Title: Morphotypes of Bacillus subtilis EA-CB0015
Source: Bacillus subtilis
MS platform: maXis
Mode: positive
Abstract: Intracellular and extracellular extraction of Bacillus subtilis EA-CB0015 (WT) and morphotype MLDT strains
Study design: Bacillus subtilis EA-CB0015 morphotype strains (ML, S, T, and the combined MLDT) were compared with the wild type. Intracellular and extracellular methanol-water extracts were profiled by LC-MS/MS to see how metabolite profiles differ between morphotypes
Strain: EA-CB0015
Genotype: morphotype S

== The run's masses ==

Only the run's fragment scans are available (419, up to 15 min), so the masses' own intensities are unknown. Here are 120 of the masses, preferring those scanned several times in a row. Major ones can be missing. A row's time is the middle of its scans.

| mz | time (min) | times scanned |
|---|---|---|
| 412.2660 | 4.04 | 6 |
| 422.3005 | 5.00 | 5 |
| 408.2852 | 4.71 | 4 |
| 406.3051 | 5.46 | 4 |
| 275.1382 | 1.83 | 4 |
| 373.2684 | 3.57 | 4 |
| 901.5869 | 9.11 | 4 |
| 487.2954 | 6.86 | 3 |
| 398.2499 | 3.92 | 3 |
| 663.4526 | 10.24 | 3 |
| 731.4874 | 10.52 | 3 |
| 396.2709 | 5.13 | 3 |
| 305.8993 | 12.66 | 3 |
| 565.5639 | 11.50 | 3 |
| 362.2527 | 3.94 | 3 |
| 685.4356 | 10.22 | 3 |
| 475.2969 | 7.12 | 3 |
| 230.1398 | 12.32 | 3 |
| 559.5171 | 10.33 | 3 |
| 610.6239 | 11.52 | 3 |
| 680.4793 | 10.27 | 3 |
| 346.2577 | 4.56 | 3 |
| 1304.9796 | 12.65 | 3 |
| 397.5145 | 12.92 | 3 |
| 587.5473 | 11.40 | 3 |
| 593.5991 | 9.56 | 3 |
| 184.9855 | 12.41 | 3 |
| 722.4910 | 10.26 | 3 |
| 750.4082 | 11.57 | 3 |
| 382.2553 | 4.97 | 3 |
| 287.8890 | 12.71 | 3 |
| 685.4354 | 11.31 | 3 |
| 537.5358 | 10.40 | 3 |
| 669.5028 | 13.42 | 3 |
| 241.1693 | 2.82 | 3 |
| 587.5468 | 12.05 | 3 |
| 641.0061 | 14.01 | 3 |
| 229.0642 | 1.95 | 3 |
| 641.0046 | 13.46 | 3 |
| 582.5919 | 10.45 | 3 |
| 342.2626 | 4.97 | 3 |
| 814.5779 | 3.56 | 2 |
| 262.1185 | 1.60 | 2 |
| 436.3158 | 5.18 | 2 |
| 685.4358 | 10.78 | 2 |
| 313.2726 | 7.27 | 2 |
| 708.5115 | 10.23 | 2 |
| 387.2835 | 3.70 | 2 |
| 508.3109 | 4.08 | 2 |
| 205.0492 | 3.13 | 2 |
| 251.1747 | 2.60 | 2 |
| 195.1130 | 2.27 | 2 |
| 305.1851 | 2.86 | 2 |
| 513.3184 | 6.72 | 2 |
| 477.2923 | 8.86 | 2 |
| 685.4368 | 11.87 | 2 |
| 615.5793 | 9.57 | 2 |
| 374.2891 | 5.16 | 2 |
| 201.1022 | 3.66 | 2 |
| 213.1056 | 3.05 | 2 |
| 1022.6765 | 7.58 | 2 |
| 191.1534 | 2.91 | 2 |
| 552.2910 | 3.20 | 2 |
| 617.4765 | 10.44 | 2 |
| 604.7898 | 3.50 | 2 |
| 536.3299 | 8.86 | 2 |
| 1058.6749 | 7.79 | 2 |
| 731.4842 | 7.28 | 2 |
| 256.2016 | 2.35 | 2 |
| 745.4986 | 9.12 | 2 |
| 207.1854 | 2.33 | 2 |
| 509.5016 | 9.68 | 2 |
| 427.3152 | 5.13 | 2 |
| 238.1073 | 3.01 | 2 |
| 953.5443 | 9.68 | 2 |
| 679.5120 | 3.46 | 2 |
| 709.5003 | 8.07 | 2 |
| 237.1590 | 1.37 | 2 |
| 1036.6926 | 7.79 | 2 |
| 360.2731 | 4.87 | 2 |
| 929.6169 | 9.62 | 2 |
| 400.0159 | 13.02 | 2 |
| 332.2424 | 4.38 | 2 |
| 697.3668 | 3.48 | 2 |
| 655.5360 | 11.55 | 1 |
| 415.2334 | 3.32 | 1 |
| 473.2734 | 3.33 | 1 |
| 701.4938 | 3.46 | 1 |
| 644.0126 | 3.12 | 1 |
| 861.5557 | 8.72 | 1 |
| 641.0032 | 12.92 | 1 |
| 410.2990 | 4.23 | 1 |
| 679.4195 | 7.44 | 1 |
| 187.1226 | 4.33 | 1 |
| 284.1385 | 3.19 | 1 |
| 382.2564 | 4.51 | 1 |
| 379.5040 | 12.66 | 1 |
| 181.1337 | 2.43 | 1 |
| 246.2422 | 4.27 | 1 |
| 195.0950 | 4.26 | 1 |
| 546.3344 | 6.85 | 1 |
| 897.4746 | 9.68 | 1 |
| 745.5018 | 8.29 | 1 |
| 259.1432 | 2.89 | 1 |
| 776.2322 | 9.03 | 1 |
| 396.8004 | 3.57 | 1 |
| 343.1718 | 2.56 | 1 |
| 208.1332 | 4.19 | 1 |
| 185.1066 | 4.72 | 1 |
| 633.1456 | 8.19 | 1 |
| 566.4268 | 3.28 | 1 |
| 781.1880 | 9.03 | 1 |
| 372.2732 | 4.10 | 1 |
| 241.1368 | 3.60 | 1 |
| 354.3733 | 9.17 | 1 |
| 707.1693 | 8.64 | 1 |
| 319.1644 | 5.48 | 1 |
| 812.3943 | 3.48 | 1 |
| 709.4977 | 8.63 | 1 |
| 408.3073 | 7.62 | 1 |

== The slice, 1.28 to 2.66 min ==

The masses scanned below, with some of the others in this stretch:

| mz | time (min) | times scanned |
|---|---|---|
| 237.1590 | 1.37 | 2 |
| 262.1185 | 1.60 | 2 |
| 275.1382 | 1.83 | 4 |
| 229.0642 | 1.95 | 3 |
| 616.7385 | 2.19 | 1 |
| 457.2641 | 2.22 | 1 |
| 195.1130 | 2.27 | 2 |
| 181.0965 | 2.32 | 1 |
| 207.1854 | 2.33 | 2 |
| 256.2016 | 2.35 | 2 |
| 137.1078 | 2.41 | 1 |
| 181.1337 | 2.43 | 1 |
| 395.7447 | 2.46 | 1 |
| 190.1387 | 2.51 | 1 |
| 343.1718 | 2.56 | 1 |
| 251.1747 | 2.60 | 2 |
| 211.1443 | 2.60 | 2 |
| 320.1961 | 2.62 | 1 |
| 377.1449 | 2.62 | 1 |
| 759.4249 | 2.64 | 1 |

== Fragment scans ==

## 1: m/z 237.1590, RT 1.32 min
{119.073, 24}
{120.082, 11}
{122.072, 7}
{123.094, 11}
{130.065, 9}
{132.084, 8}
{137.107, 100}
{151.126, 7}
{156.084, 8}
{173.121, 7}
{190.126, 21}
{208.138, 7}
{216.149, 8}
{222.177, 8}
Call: Ion formula probably C13H21N2O2+.
Assigned peaks: m/z 137.107 C8H13N2+ | m/z 130.065 C9H8N+ | m/z 120.082 C8H10N+

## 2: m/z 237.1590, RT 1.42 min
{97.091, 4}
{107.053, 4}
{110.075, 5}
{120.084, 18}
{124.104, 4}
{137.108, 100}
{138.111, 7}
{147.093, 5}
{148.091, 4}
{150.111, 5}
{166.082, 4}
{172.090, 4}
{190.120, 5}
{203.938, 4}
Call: Ion formula probably C13H21N2O2+. This scan alone may not settle the call.
Assigned peaks: m/z 147.093 C9H11N2+ | m/z 137.108 C8H13N2+

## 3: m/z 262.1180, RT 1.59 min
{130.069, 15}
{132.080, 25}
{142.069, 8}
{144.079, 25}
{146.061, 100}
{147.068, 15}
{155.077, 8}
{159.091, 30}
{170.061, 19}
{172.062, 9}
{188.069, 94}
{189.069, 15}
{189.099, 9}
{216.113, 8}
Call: [M+H]+ of C13H15N3O3; a weak lead is Glycyl-tryptophan, NCC(=O)NC(Cc1c[nH]c2ccccc12)C(=O)O or something close to it.
Assigned peaks: m/z 216.113 C12H14N3O+ | m/z 170.061 C11H8NO+ | m/z 146.061 C9H8NO+ | m/z 132.080 C9H10N+

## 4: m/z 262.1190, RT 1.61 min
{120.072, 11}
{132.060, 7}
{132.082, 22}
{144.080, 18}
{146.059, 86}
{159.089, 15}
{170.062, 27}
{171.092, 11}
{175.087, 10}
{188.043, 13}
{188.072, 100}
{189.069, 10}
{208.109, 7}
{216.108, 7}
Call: [M+H]+ of C13H15N3O3; a weak lead is Glycyl-tryptophan, NCC(=O)NC(Cc1c[nH]c2ccccc12)C(=O)O or something close to it.
Assigned peaks: m/z 208.109 C10H14N3O2+ | m/z 188.072 C11H10NO2+ | m/z 175.087 C10H11N2O+ | m/z 171.092 C11H11N2+ | m/z 170.062 C11H8NO+ | m/z 146.059 C9H8NO+ | m/z 144.080 C10H10N+ | m/z 132.082 C9H10N+

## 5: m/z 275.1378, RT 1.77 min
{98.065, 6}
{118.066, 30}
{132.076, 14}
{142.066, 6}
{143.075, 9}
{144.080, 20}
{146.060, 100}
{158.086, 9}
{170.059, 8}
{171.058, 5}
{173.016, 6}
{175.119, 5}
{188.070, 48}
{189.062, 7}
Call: C15H19N2O3+; most likely C15H18N2O3 as [M+H]+. No structure assigned.
Possible structures for C15H18N2O3 [M+H]+ (probability): 0.19 3-(1H-indol-3-yl)-2-(2-methylpropanamido)propanoic acid, CC(C)C(=O)NC(Cc1c[nH]c2ccccc12)C(=O)O | 0.03 3-(1H-indol-3-yl)-2-morpholin-4-ylpropanoic acid, O=C(O)C(Cc1c[nH]c2ccccc12)N1CCOCC1 | 0.03 C4:0 N-Acyl Tryptophan, CCCC(=O)NC(Cc1c[nH]c2ccccc12)C(=O)O (in silico) | 0.75 none of these
Assigned peaks: m/z 188.070 C11H10NO2+ | m/z 146.060 C9H8NO+ | m/z 144.080 C10H10N+ | m/z 142.066 C10H8N+ | m/z 118.066 C8H8N+

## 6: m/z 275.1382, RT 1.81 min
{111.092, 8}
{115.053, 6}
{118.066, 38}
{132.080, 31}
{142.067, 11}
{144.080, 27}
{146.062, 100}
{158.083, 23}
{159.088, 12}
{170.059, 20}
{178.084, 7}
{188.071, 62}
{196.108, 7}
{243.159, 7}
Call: [M+H]+ of C15H18N2O3; a weak lead is 3-(1H-indol-3-yl)-2-(2-methylpropanamido)propanoic acid, CC(C)C(=O)NC(Cc1c[nH]c2ccccc12)C(=O)O or something close to it.
Assigned peaks: m/z 188.071 C11H10NO2+ | m/z 170.059 C11H8NO+ | m/z 146.062 C9H8NO+ | m/z 144.080 C10H10N+ | m/z 142.067 C10H8N+ | m/z 132.080 C9H10N+ | m/z 118.066 C8H8N+ | m/z 111.092 C6H11N2+

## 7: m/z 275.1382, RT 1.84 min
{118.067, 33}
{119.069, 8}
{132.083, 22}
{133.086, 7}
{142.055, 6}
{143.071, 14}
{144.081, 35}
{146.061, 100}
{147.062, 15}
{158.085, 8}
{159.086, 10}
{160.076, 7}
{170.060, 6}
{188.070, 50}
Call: C15H19N2O3+; most likely C15H18N2O3 as [M+H]+. No structure assigned.
Assigned peaks: m/z 188.070 C11H10NO2+ | m/z 170.060 C11H8NO+ | m/z 160.076 C10H10NO+ | m/z 146.061 C9H8NO+ | m/z 144.081 C10H10N+ | m/z 143.071 C7H11O3+ | m/z 118.067 C8H8N+

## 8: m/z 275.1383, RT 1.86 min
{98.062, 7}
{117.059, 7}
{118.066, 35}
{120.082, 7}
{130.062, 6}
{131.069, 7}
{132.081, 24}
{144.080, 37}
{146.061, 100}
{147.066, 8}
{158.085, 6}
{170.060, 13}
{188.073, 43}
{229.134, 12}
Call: [M+H]+ of C15H18N2O3; a weak lead is 3-(1H-indol-3-yl)-2-(2-methylpropanamido)propanoic acid, CC(C)C(=O)NC(Cc1c[nH]c2ccccc12)C(=O)O or something close to it.
Assigned peaks: m/z 229.134 C14H17N2O+ | m/z 188.073 C11H10NO2+ | m/z 170.060 C11H8NO+ | m/z 146.061 C9H8NO+ | m/z 144.080 C10H10N+ | m/z 132.081 C9H10N+ | m/z 120.082 C8H10N+ | m/z 118.066 C8H8N+

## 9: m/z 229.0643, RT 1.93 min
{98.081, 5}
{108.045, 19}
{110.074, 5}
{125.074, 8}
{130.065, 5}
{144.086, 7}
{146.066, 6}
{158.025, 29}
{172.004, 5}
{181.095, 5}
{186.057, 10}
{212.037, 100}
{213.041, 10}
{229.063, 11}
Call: Ion formula probably C9H13N2O3S+. The call may need more than this one scan.
Assigned peaks: m/z 229.063 C9H13N2O3S+ precursor | m/z 212.037 C9H10NO3S+ | m/z 130.065 C9H8N+ | m/z 108.045 C6H6NO+

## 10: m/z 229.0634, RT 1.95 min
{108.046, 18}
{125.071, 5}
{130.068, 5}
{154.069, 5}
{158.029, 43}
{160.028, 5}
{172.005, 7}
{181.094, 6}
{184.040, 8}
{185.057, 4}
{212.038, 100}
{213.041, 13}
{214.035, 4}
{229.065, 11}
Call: Ion formula probably C9H13N2O3S+. The call may need more than this one scan.
Assigned peaks: m/z 229.065 C9H13N2O3S+ precursor | m/z 212.038 C9H10NO3S+ | m/z 154.069 C8H12NS+ | m/z 130.068 C6H12NS+ | m/z 125.071 C6H9N2O+ | m/z 108.046 C6H6NO+

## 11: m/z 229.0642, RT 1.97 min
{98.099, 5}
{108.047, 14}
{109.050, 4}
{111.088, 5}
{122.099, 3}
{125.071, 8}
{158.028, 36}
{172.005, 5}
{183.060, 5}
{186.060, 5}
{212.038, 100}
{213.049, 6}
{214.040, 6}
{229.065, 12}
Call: C9H13N2O3S+; most likely C9H12N2O3S as [M+H]+. No structure assigned.
Assigned peaks: m/z 229.065 C9H13N2O3S+ precursor | m/z 212.038 C9H10NO3S+ | m/z 186.060 C8H12NO2S+ | m/z 183.060 C8H11N2OS+ | m/z 172.005 C6H6NO3S+ | m/z 158.028 C6H8NO2S+ | m/z 125.071 C6H9N2O+ | m/z 108.047 C3H10NOS+

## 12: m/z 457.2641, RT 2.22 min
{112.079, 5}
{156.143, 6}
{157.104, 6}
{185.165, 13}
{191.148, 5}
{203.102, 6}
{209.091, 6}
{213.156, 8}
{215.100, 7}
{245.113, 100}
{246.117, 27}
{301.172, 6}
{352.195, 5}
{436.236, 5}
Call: C21H37N4O7+; most likely C21H36N4O7 as [M+H]+. No structure assigned. This scan alone may not settle the call.
Assigned peaks: m/z 301.172 C9H25N4O7+ | m/z 245.113 C10H17N2O5+ | m/z 215.100 C4H15N4O6+ | m/z 209.091 C10H13N2O3+ | m/z 203.102 C8H15N2O4+ | m/z 185.165 C10H21N2O+

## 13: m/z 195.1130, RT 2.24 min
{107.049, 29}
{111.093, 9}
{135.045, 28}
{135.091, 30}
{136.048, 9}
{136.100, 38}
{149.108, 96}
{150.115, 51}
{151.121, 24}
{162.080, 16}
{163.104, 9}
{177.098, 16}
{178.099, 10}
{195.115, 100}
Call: C10H15N2O2+; most likely C10H14N2O2 as [M+H]+. No structure assigned.
Assigned peaks: m/z 149.108 C9H13N2+ | m/z 135.091 C8H11N2+ | m/z 135.045 C8H7O2+ | m/z 111.093 C6H11N2+ | m/z 107.049 C7H7O+

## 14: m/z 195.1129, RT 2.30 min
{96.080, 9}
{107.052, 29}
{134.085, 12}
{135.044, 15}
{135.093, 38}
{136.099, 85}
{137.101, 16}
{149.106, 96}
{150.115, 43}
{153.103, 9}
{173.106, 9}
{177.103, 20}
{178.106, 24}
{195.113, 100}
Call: C10H15N2O2+; most likely C10H14N2O2 as [M+H]+. No structure assigned. This scan alone may not settle the call.
Assigned peaks: m/z 195.113 C10H15N2O2+ precursor | m/z 177.103 C10H13N2O+ | m/z 153.103 C8H13N2O+ | m/z 135.093 C8H11N2+ | m/z 135.044 C8H7O2+ | m/z 96.080 C6H10N+

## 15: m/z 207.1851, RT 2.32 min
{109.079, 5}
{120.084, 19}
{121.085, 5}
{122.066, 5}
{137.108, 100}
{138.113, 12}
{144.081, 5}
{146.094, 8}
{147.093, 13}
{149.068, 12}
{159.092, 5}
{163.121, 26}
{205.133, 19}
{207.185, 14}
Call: C13H23N2+; most likely C13H22N2 as [M+H]+. No structure assigned.

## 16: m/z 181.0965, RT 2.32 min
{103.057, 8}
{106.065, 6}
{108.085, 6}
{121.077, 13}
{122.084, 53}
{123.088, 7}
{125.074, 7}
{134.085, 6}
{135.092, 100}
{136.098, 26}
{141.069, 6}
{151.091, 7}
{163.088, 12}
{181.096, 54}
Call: Losses from the precursor: CH2O2 to 135.092, C2H4O2 to 121.077. Tentative formulas, best first: C9H13N2O2+ 0.88. The first would be C9H12N2O2 as [M+H]+. Under C9H13N2O2+: peaks explained: 163.088 C9H11N2O+, 135.092 C8H11N2+, 121.077 C7H9N2+, 106.065 C7H8N+. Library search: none.

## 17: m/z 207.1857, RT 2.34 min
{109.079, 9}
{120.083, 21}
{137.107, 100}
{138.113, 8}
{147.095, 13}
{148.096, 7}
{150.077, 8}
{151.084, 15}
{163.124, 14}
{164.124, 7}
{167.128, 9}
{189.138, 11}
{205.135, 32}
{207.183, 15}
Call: Ion formula probably C13H23N2+.
Assigned peaks: m/z 163.124 C10H15N2+ | m/z 137.107 C8H13N2+ | m/z 120.083 C8H10N+

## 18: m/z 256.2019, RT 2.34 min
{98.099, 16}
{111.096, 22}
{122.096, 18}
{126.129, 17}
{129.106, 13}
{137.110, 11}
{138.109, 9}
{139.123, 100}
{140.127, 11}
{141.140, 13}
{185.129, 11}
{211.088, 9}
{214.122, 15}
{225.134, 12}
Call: Small ions: 141.140 C8H17N2+, 139.123 C8H15N2+, 126.129 C8H16N+. Tentative formulas, best first: C13H26N3O2+ 0.47. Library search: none.

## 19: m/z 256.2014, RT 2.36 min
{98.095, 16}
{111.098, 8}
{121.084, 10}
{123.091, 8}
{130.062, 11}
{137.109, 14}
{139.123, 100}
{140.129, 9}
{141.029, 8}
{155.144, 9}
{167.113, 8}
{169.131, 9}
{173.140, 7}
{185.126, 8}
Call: Small ions: 137.109 C8H13N2+, 98.095 C6H12N+. Tentative formulas, best first: C13H26N3O2+ 0.11. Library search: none.

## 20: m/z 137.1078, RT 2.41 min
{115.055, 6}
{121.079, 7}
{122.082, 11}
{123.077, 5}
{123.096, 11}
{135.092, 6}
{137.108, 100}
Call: C8H13N2+; most likely C8H12N2 as [M+H]+. No structure assigned.

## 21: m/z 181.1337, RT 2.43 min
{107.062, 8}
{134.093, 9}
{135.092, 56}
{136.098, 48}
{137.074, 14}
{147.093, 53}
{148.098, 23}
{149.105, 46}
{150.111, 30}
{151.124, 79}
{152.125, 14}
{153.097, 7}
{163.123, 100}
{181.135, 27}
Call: Ion formula probably C10H17N2O+. The call may need more than this one scan.
Assigned peaks: m/z 181.135 C10H17N2O+ precursor | m/z 163.123 C10H15N2+ | m/z 151.124 C9H15N2+ | m/z 147.093 C9H11N2+ | m/z 135.092 C8H11N2+ | m/z 107.062 C6H7N2+

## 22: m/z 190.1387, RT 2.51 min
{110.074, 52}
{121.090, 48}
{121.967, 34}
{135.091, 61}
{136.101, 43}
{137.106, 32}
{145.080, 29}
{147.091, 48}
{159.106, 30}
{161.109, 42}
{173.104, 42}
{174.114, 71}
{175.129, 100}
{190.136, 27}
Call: No confident formula. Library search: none.

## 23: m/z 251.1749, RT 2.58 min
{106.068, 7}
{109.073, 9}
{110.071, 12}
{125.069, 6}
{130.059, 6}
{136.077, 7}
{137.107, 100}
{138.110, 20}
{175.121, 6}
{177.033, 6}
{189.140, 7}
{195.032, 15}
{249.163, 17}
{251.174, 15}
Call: Ion formula probably C14H23N2O2+.
Assigned peaks: m/z 251.174 C14H23N2O2+ precursor | m/z 189.140 C12H17N2+ | m/z 137.107 C8H13N2+ | m/z 136.077 C8H10NO+

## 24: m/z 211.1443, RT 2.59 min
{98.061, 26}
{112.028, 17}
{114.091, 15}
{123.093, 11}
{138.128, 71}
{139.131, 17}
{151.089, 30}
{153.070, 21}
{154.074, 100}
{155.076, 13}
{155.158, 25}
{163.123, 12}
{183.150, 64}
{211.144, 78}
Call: [M+H]+ of C11H18N2O2; a weak lead is Cyclo(proline-leucine), CC(C)CC1NC(=O)C2CCCN2C1=O or something close to it. Class: Carboxylic acids and derivatives.
Assigned peaks: m/z 211.144 C11H19N2O2+ precursor | m/z 183.150 C10H19N2O+ | m/z 163.123 C10H15N2+ | m/z 138.128 C9H16N+ | m/z 123.093 C7H11N2+ | m/z 114.091 C6H12NO+ | m/z 98.061 C5H8NO+

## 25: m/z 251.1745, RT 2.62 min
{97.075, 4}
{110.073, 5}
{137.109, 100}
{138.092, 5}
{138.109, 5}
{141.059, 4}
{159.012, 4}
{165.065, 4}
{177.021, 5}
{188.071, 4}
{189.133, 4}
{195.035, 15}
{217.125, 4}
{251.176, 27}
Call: C14H23N2O2+; most likely C14H22N2O2 as [M+H]+. No structure assigned. This scan alone may not settle the call.
Assigned peaks: m/z 251.176 C14H23N2O2+ precursor | m/z 165.065 C8H9N2O2+ | m/z 138.092 C8H12NO+ | m/z 137.109 C8H13N2+

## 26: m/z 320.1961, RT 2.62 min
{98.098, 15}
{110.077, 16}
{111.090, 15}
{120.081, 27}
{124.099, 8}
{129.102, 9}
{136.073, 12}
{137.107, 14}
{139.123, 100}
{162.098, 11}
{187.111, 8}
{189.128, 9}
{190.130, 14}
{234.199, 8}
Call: Small ions: 139.123 C8H15N2+, 120.081 C8H10N+, 98.098 C6H12N+. Possible markers: 120.081 (phenylalanine immonium). Tentative formulas, best first: C17H26N3O3+ 0.30. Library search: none.

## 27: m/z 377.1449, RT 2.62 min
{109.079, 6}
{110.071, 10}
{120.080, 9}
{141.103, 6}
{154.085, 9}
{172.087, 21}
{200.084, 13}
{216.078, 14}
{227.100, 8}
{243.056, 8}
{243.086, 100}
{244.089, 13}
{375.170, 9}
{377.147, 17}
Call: [M+H]+ of C17H20N4O6, probably Riboflavin, Cc1cc2nc3c(=O)[nH]c(=O)nc-3n(CC(O)C(O)C(O)CO)c2cc1C.
Possible structures for C17H20N4O6 [M+H]+ (probability): 0.70 Riboflavin, Cc1cc2nc3c(=O)[nH]c(=O)nc-3n(CC(O)C(O)C(O)CO)c2cc1C | 0.08 Cc1cc2nc(-c3nnco3)c(=O)n(CC(O)C(O)C(O)CO)c2cc1C | 0.05 Cc1cc2nc3[nH]c(=O)n(CC(O)C(O)C(O)CO)c(=O)c3nc2cc1C | 0.17 none of these
Assigned peaks: m/z 377.147 C17H21N4O6+ precursor | m/z 227.100 C5H15N4O6+ | m/z 216.078 C11H10N3O2+ | m/z 172.087 C10H10N3+ | m/z 141.103 C7H13N2O+ | m/z 120.080 C8H10N+ | m/z 110.071 C5H8N3+

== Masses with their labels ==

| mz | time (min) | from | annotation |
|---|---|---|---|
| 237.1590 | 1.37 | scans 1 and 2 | tentatively C13H21N2O2+ |
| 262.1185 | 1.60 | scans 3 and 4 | tentatively Glycyl-tryptophan or an isomer, C13H15N3O3 [M+H]+ |
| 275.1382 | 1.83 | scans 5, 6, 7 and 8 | tentatively 3-(1H-indol-3-yl)-2-(2-methylpropanamido)propanoic acid or an isomer, C15H18N2O3 [M+H]+ |
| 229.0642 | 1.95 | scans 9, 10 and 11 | probably C9H12N2O3S [M+H]+ |
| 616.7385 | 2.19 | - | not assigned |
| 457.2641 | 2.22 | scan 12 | probably C21H36N4O7 [M+H]+ |
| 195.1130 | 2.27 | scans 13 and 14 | probably C10H14N2O2 [M+H]+ |
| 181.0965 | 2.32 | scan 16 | not assigned |
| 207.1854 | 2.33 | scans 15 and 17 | probably C13H22N2 [M+H]+ |
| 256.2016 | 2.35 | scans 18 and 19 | not assigned |
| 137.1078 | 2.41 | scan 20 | probably C8H12N2 [M+H]+ |
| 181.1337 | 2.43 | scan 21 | tentatively C10H17N2O+ |
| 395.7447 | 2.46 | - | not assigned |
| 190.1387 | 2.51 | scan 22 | not assigned |
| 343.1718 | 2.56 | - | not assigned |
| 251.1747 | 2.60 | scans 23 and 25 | probably C14H22N2O2 [M+H]+ |
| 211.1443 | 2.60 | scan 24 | tentatively Cyclo(proline-leucine) or an isomer, C11H18N2O2 [M+H]+ |
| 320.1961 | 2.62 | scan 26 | not assigned |
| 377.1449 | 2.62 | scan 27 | likely Riboflavin, C17H20N4O6 [M+H]+ |
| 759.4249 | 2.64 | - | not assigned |